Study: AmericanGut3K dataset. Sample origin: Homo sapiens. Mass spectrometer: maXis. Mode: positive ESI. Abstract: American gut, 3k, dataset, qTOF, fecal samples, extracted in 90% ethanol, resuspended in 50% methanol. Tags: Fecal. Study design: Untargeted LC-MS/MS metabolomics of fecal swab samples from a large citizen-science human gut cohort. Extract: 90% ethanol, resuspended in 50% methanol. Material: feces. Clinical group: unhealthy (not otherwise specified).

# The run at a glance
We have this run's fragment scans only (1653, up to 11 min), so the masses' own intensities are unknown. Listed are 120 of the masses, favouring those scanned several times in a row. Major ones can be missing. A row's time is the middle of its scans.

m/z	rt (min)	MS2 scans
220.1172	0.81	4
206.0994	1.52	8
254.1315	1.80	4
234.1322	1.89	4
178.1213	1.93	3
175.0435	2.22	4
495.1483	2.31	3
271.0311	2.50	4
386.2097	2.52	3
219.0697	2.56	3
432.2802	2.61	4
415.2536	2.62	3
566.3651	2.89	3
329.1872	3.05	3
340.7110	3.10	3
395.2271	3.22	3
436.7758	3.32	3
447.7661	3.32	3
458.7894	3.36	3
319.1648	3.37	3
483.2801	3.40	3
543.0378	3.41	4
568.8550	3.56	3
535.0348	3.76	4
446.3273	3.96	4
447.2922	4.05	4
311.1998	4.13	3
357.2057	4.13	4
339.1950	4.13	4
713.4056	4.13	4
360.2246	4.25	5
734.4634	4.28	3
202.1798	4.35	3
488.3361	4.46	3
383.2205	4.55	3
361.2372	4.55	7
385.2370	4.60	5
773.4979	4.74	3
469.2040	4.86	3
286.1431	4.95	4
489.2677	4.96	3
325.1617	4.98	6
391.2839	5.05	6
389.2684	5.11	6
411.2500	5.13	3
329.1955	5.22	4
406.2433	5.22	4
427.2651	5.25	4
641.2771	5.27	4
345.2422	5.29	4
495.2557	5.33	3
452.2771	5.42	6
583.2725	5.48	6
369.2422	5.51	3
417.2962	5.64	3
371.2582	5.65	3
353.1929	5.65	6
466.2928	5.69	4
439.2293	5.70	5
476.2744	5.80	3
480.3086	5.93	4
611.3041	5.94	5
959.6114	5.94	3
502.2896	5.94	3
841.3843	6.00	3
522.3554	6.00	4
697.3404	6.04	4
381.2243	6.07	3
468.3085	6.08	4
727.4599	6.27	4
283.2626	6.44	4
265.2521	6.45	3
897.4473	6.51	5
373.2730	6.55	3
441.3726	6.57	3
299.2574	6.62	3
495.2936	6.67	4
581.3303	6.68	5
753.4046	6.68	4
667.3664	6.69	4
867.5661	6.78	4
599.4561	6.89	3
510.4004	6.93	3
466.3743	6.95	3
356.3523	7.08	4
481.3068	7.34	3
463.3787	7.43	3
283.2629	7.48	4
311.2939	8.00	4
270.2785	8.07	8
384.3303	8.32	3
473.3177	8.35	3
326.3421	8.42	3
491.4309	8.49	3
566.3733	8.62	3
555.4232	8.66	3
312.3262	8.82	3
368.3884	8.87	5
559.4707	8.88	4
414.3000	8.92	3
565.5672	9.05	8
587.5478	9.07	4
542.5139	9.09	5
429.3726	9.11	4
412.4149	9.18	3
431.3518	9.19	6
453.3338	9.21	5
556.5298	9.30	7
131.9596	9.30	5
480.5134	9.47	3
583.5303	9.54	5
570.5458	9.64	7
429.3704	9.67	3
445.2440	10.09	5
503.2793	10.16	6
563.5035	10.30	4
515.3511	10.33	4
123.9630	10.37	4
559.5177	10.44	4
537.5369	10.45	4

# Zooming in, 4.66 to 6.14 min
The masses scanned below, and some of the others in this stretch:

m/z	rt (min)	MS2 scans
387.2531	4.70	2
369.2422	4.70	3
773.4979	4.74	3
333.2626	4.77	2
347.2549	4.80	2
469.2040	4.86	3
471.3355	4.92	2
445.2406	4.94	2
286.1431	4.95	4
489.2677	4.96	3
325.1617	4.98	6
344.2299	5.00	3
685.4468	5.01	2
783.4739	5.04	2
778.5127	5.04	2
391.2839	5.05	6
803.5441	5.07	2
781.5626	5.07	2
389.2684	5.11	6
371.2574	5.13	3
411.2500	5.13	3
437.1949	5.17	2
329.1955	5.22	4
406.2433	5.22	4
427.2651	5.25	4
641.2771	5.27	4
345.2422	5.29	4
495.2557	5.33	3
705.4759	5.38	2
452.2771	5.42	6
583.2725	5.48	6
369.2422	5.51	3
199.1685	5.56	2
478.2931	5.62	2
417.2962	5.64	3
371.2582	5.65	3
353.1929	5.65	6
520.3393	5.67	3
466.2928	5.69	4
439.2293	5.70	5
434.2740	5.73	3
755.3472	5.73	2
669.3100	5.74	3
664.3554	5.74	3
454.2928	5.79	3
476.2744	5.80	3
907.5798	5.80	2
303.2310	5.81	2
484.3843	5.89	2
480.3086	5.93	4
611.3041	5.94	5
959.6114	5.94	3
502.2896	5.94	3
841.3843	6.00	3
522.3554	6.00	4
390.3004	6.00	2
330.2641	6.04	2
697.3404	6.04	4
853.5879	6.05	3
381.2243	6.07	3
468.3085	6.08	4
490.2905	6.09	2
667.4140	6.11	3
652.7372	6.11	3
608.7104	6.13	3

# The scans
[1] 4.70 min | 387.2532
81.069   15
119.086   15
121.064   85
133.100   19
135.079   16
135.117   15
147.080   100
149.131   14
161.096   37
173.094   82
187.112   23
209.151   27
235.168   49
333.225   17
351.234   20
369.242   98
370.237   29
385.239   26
Ion formula C24H35O4+; adduct and structure open. Likely class: Steroids and steroid derivatives.
Assigned peaks: 81.069: C6H9+; 119.086: C9H11+; 121.064: C8H9O+; 133.100: C10H13+; 135.079: C9H11O+; 135.117: C10H15+; 147.080: C10H11O+; 149.131: C11H17+; 161.096: C11H13O+; 173.094: C12H13O+; 187.112: C13H15O+; 209.151: C13H21O2+; 235.168: C15H23O2+; 369.242: C24H33O3+ (loss of H2O)

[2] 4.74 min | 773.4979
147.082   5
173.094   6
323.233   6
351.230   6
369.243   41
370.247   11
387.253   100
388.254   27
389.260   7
Ion formula C48H69O8+; adduct and structure open. Likely class: Steroids and steroid derivatives.
Assigned peaks: 173.094: C12H13O+; 323.233: C23H31O+; 351.230: C24H31O2+; 369.243: C24H33O3+; 387.253: C24H35O4+

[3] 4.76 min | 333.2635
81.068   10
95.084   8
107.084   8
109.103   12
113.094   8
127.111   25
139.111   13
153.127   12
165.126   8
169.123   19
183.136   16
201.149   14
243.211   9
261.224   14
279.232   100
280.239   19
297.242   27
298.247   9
Ion C18H37O5+, likely [M+H]+ of C18H36O5; structure open. Likely class: Fatty Acyls.
Candidates for C18H36O5 [M+H]+, with the chance of each: 10,11,12-trihydroxyoctadecanoic acid, CCCCCCC(O)C(O)C(O)CCCCCCCCC(=O)O (9%); 9,11,12-trihydroxyoctadecanoic acid, CCCCCCC(O)C(O)CC(O)CCCCCCCC(=O)O (4%); 9,10,12-trihydroxyoctadecanoic acid, CCCCCCC(O)CC(O)C(O)CCCCCCCC(=O)O (4%); Isophloionolic acid, O=C(O)CCCCCCCC(O)C(O)CCCCCCCCO (3%); other (80%)
Assigned peaks: 95.084: C7H11+; 127.111: C8H15O+; 139.111: C9H15O+; 153.127: C10H17O+; 165.126: C11H17O+; 183.136: C11H19O2+; 201.149: C11H21O3+; 243.211: C18H27+; 279.232: C18H31O2+ (loss of 3 H2O); 297.242: C18H33O3+ (loss of 2 H2O)

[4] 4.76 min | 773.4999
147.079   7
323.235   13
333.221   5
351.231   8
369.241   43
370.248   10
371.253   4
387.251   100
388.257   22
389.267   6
Ion formula C48H69O8+; adduct and structure open.
Assigned peaks: 147.079: C10H11O+; 323.235: C23H31O+; 333.221: C24H29O+; 351.231: C24H31O2+; 369.241: C24H33O3+; 387.251: C24H35O4+; 389.267: C24H37O4+

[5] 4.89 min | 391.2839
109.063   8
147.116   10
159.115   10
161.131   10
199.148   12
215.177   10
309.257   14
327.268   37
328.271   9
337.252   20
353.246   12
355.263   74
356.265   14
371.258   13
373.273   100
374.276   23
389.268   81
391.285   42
Ion formula C24H39O4+; adduct and structure open. Likely class: Steroids and steroid derivatives.
Assigned peaks: 109.063: C7H9O+; 147.116: C11H15+; 159.115: C12H15+; 161.131: C12H17+; 199.148: C15H19+; 215.177: C16H23+; 309.257: C23H33+; 327.268: C23H35O+ (loss of CH2O2 + H2O); 337.252: C24H33O+ (loss of 3 H2O); 355.263: C24H35O2+ (loss of 2 H2O); 373.273: C24H37O3+ (loss of H2O); 391.285: precursor

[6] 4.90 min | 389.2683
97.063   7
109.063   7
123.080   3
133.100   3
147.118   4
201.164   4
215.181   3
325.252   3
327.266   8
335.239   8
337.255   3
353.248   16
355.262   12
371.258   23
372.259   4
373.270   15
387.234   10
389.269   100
Ion formula C24H37O4+; adduct and structure open. Likely class: Steroids and steroid derivatives.
Assigned peaks: 97.063: C6H9O+; 109.063: C7H9O+; 123.080: C8H11O+; 133.100: C10H13+; 201.164: C15H21+; 325.252: C23H33O+ (loss of CH2O2 + H2O); 327.266: C23H35O+ (loss of CH2O3); 353.248: C24H33O2+ (loss of 2 H2O); 371.258: C24H35O3+ (loss of H2O); 389.269: precursor

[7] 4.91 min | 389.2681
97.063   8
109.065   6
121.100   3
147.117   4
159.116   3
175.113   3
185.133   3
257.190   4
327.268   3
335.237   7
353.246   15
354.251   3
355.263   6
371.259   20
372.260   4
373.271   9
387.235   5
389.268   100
Ion formula C24H37O4+; adduct and structure open. Likely class: Steroids and steroid derivatives.
Assigned peaks: 97.063: C6H9O+; 109.065: C7H9O+; 121.100: C9H13+; 147.117: C11H15+; 159.116: C12H15+; 185.133: C14H17+; 257.190: C18H25O+; 327.268: C23H35O+ (loss of CH2O3); 335.237: C24H31O+ (loss of 3 H2O); 353.246: C24H33O2+ (loss of 2 H2O); 371.259: C24H35O3+ (loss of H2O); 389.268: precursor

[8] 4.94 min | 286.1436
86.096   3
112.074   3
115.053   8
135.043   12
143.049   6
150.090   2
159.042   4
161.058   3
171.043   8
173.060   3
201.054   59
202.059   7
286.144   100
Piperine, C17H19NO3, [M+H]+, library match (level 2). SMILES O=C(C=CC=Cc1ccc2c(c1)OCO2)N1CCCCC1.
Assigned peaks: 86.096: C5H12N+ from *N1CCCCC1; 112.074: C6H10NO+ from *C(=O)N1CCCCC1; 115.053: C9H7+; 135.043: C8H7O2+; 143.049: C10H7O+; 150.090: C9H12NO+; 159.042: C10H7O2+; 171.043: C11H7O2+; 173.060: C11H9O2+ from *C=CC=Cc1ccc2c(c1)OCO2; 201.054: C12H9O3+ from *C(=O)C=CC=Cc1ccc2c(c1)OCO2; 286.144: precursor

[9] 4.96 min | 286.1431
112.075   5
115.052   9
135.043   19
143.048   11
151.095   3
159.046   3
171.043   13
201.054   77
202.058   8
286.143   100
C17H19NO3, seen as [M+H]+. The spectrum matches Piperine, O=C(C=CC=Cc1ccc2c(c1)OCO2)N1CCCCC1 (MSI level 2). Stereochemistry is not determined. Belongs to Alkaloids and derivatives.
Assigned peaks: 112.075: C6H10NO+ from *C(=O)N1CCCCC1; 115.052: C9H7+; 135.043: C8H7O2+; 143.048: C10H7O+; 171.043: C11H7O2+; 201.054: C12H9O3+ from *C(=O)C=CC=Cc1ccc2c(c1)OCO2; 286.143: precursor

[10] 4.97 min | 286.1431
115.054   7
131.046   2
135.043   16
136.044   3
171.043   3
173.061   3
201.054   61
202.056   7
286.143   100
C17H19NO3, [M+H]+: Piperine or an isomer (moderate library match). O=C(C=CC=Cc1ccc2c(c1)OCO2)N1CCCCC1. Class: Alkaloids and derivatives.
Assigned peaks: 115.054: C9H7+; 135.043: C8H7O2+; 171.043: C11H7O2+; 201.054: C12H9O3+ (loss of C5H11N); 286.143: precursor

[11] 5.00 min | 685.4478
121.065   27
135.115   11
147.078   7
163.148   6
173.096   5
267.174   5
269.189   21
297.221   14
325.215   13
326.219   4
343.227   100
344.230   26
Ion formula C44H61O6+; adduct and structure open. Likely class: Steroids and steroid derivatives.
Assigned peaks: 121.065: C8H9O+; 135.115: C10H15+; 147.078: C10H11O+; 163.148: C12H19+; 173.096: C12H13O+; 267.174: C19H23O+; 269.189: C19H25O+; 297.221: C21H29O+; 325.215: C22H29O2+; 343.227: C22H31O3+

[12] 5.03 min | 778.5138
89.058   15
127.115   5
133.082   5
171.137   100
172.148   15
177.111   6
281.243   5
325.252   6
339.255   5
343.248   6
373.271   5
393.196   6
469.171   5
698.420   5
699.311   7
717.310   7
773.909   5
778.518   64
Ion formula C36H76NO16+; adduct and structure open. This ion alone may not settle the call.
Assigned peaks: 89.058: C4H9O2+; 171.137: C10H19O2+; 177.111: C8H17O4+; 325.252: C23H33O+; 373.271: C24H37O3+; 469.171: C15H33O16+; 778.518: precursor

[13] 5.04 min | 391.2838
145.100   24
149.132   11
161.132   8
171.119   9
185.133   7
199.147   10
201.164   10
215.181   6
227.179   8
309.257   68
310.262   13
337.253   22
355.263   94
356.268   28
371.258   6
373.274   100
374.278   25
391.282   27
C24H38O4, [M+H]+: 12-Ketolithocholic acid or an isomer (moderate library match). CC(CCC(=O)O)C1CCC2C3CCC4CC(O)CCC4(C)C3CC(=O)C12C.
Assigned peaks: 145.100: C11H13+; 149.132: C11H17+; 161.132: C12H17+; 199.147: C15H19+; 201.164: C15H21+; 227.179: C17H23+; 309.257: C23H33+; 337.253: C24H33O+ (loss of 3 H2O); 355.263: C24H35O2+ (loss of 2 H2O); 373.274: C24H37O3+ (loss of H2O); 391.282: precursor

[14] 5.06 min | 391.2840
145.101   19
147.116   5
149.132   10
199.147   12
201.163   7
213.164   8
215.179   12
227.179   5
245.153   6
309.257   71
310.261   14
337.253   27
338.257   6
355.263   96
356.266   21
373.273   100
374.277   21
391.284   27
Level 2: 12-Ketolithocholic acid | C24H38O4 | [M+H]+ | C(CC(=O)O)C(C)C1CCC2C3CCC4CC(O)CCC4(C)C3CC(=O)C12C.
Assigned peaks: 145.101: C11H13+; 147.116: C11H15+; 149.132: C11H17+; 199.147: C15H19+; 201.163: C15H21+; 213.164: C16H21+; 215.179: C16H23+; 227.179: C17H23+; 245.153: C16H21O2+; 309.257: C23H33+; 337.253: C24H33O+ (loss of 3 H2O); 355.263: C24H35O2+ (loss of 2 H2O); 373.273: C24H37O3+ (loss of H2O); 391.284: precursor

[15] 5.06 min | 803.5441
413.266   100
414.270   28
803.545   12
Appears at about the same time as scan 14, and the two masses fit one molecule, C24H38O4, as [M+H]+ there and [2M+Na]+ here. That would make the ion C48H76NaO8+.

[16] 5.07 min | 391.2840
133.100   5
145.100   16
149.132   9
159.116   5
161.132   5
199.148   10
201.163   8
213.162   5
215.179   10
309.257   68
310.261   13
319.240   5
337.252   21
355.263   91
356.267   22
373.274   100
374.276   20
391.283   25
[M+H]+, C24H38O4, CC(CCC(=O)O)C1CCC2C3CCC4CC(O)CCC4(C)C3CC(=O)C12C, 12-Ketolithocholic acid [level 2]. Belongs to Steroids and steroid derivatives.
Assigned peaks: 145.100: C11H13+; 149.132: C11H17+; 161.132: C12H17+; 199.148: C15H19+; 201.163: C15H21+; 213.162: C16H21+; 215.179: C16H23+; 309.257: C23H33+; 319.240: C24H31+; 337.252: C24H33O+ (loss of 3 H2O); 355.263: C24H35O2+ (loss of 2 H2O); 373.274: C24H37O3+ (loss of H2O); 391.283: precursor

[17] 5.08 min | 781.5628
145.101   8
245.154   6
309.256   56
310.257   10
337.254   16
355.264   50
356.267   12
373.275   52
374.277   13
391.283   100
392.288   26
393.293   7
Comes out with scan 14, and the two masses fit one molecule, C24H38O4, as [M+H]+ there and [2M+H]+ here. So this ion is probably C48H77O8+.
Assigned peaks: 145.101: C11H13+; 245.154: C16H21O2+; 309.256: C23H33+; 337.254: C24H33O+; 355.264: C24H35O2+; 373.275: C24H37O3+; 391.283: C24H39O4+

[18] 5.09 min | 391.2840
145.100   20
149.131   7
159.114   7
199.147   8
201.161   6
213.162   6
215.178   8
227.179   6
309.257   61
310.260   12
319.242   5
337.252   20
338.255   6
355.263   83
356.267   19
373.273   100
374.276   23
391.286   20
C24H38O4, [M+H]+: 12-Ketolithocholic acid or an isomer (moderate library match). C1CC2CC(O)CCC2(C)C2CC(=O)C3(C)C(C(C)CCC(=O)O)CCC3C12. Class: Lipids and lipid-like molecules > Steroids and steroid derivatives.
Assigned peaks: 145.100: C11H13+; 149.131: C11H17+; 199.147: C15H19+; 201.161: C15H21+; 213.162: C16H21+; 215.178: C16H23+; 227.179: C17H23+; 309.257: C23H33+; 319.242: C24H31+; 337.252: C24H33O+ (loss of 3 H2O); 355.263: C24H35O2+ (loss of 2 H2O); 373.273: C24H37O3+ (loss of H2O); 391.286: precursor

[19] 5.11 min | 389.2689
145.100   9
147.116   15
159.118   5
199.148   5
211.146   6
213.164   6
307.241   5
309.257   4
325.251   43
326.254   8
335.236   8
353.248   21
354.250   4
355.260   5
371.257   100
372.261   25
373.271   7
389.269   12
Ion formula C24H37O4+; adduct and structure open. Likely class: Steroids and steroid derivatives.
Assigned peaks: 145.100: C11H13+; 147.116: C11H15+; 199.148: C15H19+; 211.146: C16H19+; 213.164: C16H21+; 307.241: C23H31+; 309.257: C23H33+ (loss of CH4O4); 325.251: C23H33O+ (loss of CH2O2 + H2O); 335.236: C24H31O+ (loss of 3 H2O); 353.248: C24H33O2+ (loss of 2 H2O); 371.257: C24H35O3+ (loss of H2O); 389.269: precursor

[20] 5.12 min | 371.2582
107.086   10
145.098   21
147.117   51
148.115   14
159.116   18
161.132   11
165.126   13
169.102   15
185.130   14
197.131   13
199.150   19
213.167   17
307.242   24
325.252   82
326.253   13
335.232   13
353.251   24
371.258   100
Ion formula C24H35O3+; adduct and structure open. Likely class: Steroids and steroid derivatives.
Candidates for C24H34O3 [M+H]+, with the chance of each: CC(CCC(=O)O)C1CCC2C3C=CC4C=CCCC4(C)C3CC(=O)C12C (in silico) (10%); 3-Oxo-5beta-chola-8(14),11-dien-24-oic Acid, CC(CCC(=O)O)C1CCC2=C3CCC4CC(=O)CCC4(C)C3C=CC21C (4%); other (86%)
Assigned peaks: 107.086: C8H11+; 147.117: C11H15+; 159.116: C12H15+; 161.132: C12H17+; 165.126: C11H17O+; 197.131: C15H17+; 307.242: C23H31+ (loss of CH2O2 + H2O); 325.252: C23H33O+ (loss of CH2O2); 335.232: C24H31O+ (loss of 2 H2O); 371.258: precursor

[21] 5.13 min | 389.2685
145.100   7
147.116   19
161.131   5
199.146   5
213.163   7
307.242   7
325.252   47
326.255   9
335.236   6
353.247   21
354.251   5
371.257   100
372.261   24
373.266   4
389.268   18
Ion formula C24H37O4+; adduct and structure open. Likely class: Steroids and steroid derivatives.
Assigned peaks: 145.100: C11H13+; 147.116: C11H15+; 161.131: C12H17+; 199.146: C15H19+; 213.163: C16H21+; 307.242: C23H31+; 325.252: C23H33O+ (loss of CH2O2 + H2O); 335.236: C24H31O+ (loss of 3 H2O); 353.247: C24H33O2+ (loss of 2 H2O); 371.257: C24H35O3+ (loss of H2O); 389.268: precursor

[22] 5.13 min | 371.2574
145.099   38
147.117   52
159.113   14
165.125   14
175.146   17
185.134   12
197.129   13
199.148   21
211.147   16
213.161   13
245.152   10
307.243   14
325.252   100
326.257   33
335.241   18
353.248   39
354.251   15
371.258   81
Ion formula C24H35O3+; adduct and structure open. Likely class: Steroids and steroid derivatives.
Assigned peaks: 147.117: C11H15+; 175.146: C13H19+; 199.148: C15H19+; 211.147: C16H19+; 213.161: C16H21+; 245.152: C16H21O2+; 325.252: C23H33O+ (loss of CH2O2); 353.248: C24H33O2+ (loss of H2O); 371.258: precursor

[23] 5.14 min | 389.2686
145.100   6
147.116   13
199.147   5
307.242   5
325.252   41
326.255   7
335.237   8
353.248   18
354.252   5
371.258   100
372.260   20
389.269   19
Ion formula C24H37O4+; adduct and structure open. Likely class: Steroids and steroid derivatives.
Assigned peaks: 145.100: C11H13+; 147.116: C11H15+; 199.147: C15H19+; 307.242: C23H31+; 325.252: C23H33O+ (loss of CH2O2 + H2O); 335.237: C24H31O+ (loss of 3 H2O); 353.248: C24H33O2+ (loss of 2 H2O); 371.258: C24H35O3+ (loss of H2O); 389.269: precursor

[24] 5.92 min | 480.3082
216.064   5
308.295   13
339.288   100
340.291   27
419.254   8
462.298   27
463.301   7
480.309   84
Level 3: LPE 18:1 | C23H46NO7P | [M+H]+.
Assigned peaks: 308.295: C20H38NO+; 339.288: C21H39O3+; 419.254: C21H40O6P+ (loss of C2H7NO); 462.298: C23H45NO6P+ (loss of H2O); 480.309: precursor

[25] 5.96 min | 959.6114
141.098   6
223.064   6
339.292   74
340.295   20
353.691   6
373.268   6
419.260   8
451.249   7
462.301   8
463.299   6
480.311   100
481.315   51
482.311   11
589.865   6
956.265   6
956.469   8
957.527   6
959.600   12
Appears at about the same time as scan 24, and the two masses fit one molecule, C23H46NO7P, as [M+H]+ there and [2M+H]+ here. That would make the ion C46H93N2O14P2+.
Assigned peaks: 373.268: C19H37N2O5+; 959.600: precursor

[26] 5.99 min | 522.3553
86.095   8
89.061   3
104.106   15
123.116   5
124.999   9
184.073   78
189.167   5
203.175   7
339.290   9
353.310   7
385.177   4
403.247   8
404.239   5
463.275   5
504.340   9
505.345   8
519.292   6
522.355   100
Ion formula C26H53NO7P+; adduct and structure open. Likely class: Glycerophospholipids.
Assigned peaks: 86.095: C5H12N+; 104.106: C5H14NO+; 123.116: C9H15+; 124.999: C2H6O4P+; 184.073: C5H15NO4P+; 504.340: C26H51NO6P+ (loss of H2O); 522.355: precursor

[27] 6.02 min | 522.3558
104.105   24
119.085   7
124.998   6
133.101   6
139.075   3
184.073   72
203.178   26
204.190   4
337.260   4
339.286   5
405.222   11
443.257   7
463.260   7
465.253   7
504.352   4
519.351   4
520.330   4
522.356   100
lysophosphatidylcholine; LPC 18:1; C26H52NO7P; [M+H]+. The chain is known only by its carbons and double bonds.
Assigned peaks: 104.105: C5H14NO+; 119.085: C9H11+; 133.101: C10H13+; 139.075: C8H11O2+; 184.073: C5H15NO4P+; 203.178: C15H23+; 339.286: C21H39O3+; 522.356: precursor

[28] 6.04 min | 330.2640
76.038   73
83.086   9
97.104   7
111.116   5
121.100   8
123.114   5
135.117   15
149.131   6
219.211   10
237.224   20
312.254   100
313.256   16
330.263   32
C18H35NO4, [M+H]+: 3-hydroxyhexadecanoyl glycine or an isomer (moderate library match). CCCCCCCCCCCCCC(O)CC(=O)NCC(=O)O The spectrum does not place double bonds or branches.
Assigned peaks: 76.038: C2H6NO2+; 83.086: C6H11+; 111.116: C8H15+; 121.100: C9H13+; 135.117: C10H15+; 149.131: C11H17+; 219.211: C16H27+; 312.254: C18H34NO3+ (loss of H2O); 330.263: precursor

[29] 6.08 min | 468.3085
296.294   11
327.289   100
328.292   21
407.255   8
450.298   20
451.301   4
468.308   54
Lipid: LPE 17:0 (C22H46NO7P, [M+H]+). The spectrum gives chain length, not branching or attachment site.
Assigned peaks: 296.294: C19H38NO+; 327.289: C20H39O3+; 407.255: C20H40O6P+ (loss of C2H7NO); 450.298: C22H45NO6P+ (loss of H2O); 468.308: precursor

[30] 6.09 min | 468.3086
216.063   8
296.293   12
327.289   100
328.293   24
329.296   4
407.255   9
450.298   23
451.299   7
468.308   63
[M+H]+ of LPE 17:0, C22H46NO7P (rule-based lipid annotation).
Assigned peaks: 296.293: C19H38NO+; 327.289: C20H39O3+; 407.255: C20H40O6P+ (loss of C2H7NO); 450.298: C22H45NO6P+ (loss of H2O); 468.308: precursor

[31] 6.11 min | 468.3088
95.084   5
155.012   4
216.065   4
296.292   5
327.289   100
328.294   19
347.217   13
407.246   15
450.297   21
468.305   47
Fragments are those of a lysophosphatidylethanolamine. Mass fits LPE 17:0, C22H46NO7P, as [M+H]+. Branching and the place of the chain on the backbone are not determined.
Assigned peaks: 95.084: C7H11+; 296.292: C19H38NO+; 327.289: C20H39O3+; 450.297: C22H45NO6P+ (loss of H2O); 468.305: precursor

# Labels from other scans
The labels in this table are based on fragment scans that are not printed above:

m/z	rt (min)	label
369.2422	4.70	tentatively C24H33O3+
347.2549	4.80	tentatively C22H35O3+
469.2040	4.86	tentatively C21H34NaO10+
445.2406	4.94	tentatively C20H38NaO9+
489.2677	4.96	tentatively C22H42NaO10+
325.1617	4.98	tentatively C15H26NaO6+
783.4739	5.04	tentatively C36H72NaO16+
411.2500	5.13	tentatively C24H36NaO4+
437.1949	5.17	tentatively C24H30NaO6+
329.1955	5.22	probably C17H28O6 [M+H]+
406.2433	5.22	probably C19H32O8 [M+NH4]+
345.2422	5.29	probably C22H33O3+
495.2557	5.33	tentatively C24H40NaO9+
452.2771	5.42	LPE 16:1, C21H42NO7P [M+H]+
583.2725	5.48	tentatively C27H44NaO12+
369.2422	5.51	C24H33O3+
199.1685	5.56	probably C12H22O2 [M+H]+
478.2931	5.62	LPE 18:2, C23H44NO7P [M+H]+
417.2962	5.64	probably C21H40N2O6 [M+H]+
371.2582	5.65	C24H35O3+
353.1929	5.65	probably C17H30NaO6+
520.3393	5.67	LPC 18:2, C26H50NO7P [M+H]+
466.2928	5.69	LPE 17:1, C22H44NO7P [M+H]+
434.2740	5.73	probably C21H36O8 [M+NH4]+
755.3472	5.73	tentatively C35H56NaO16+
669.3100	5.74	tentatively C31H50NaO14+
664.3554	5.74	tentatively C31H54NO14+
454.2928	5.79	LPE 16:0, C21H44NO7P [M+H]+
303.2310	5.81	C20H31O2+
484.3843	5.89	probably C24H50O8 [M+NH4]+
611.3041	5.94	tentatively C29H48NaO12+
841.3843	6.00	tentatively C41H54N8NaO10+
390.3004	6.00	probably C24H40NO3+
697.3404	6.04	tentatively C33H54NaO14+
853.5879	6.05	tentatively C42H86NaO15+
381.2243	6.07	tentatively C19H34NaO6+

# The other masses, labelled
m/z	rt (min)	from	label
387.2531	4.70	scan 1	C24H35O4+
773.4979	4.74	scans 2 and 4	C48H69O8+
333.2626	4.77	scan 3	probably C18H36O5 [M+H]+
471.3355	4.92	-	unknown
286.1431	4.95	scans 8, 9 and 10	putatively Piperine, C17H19NO3 [M+H]+
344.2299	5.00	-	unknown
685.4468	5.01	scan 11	C44H61O6+
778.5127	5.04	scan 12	probably C36H76NO16+
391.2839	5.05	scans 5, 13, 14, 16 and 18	putatively 12-Ketolithocholic acid, C24H38O4 [M+H]+
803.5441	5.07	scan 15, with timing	probably [2M+Na]+ of the molecule that gives 391.2839 (putatively 12-Ketolithocholic acid)
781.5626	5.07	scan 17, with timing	probably [2M+H]+ of the molecule that gives 391.2839 (putatively 12-Ketolithocholic acid)
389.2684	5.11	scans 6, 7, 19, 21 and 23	C24H37O4+
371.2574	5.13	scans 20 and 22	C24H35O3+
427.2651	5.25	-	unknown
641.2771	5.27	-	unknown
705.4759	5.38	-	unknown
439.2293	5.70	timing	probably [M+Na]+ of the molecule that gives 434.2740 (C21H36O8)
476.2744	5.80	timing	probably [M+Na]+ of the molecule that gives 454.2928 (LPE 16:0)
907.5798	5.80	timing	probably [2M+H]+ of the molecule that gives 454.2928 (LPE 16:0)
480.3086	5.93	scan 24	LPE 18:1, C23H46NO7P [M+H]+
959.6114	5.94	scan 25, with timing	probably [2M+H]+ of the molecule that gives 480.3086 (LPE 18:1)
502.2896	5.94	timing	probably [M+Na]+ of the molecule that gives 480.3086 (LPE 18:1)
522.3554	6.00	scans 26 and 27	LPC 18:1, C26H52NO7P [M+H]+
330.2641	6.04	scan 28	tentatively 3-hydroxyhexadecanoyl glycine or an isomer, C18H35NO4 [M+H]+
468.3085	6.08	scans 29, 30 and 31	LPE 17:0, C22H46NO7P [M+H]+
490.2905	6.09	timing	probably [M+Na]+ of the molecule that gives 468.3085 (LPE 17:0)
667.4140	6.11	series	likely an ethoxylated polymer, in a series 44.026 Da apart in neutral mass
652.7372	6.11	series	likely an ethoxylated polymer, in a series 44.026 Da apart in neutral mass
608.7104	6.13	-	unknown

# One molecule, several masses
- At 5.05 min, 3 masses probably come from one molecule, putatively 12-Ketolithocholic acid (C24H38O4): 391.2839 [M+H]+, 781.5626 [2M+H]+ and 803.5441 [2M+Na]+.
- At 5.73 min, 2 masses probably come from one molecule, C21H36O8: 434.2740 [M+NH4]+ and 439.2293 [M+Na]+.
- At 5.79 min, 3 masses probably come from one molecule, LPE 16:0 (C21H44NO7P): 454.2928 [M+H]+, 476.2744 [M+Na]+ and 907.5798 [2M+H]+.
- At 5.93 min, 3 masses probably come from one molecule, LPE 18:1 (C23H46NO7P): 480.3086 [M+H]+, 502.2896 [M+Na]+ and 959.6114 [2M+H]+.
- At 6.08 min, 2 masses probably come from one molecule, LPE 17:0 (C22H46NO7P): 468.3085 [M+H]+ and 490.2905 [M+Na]+.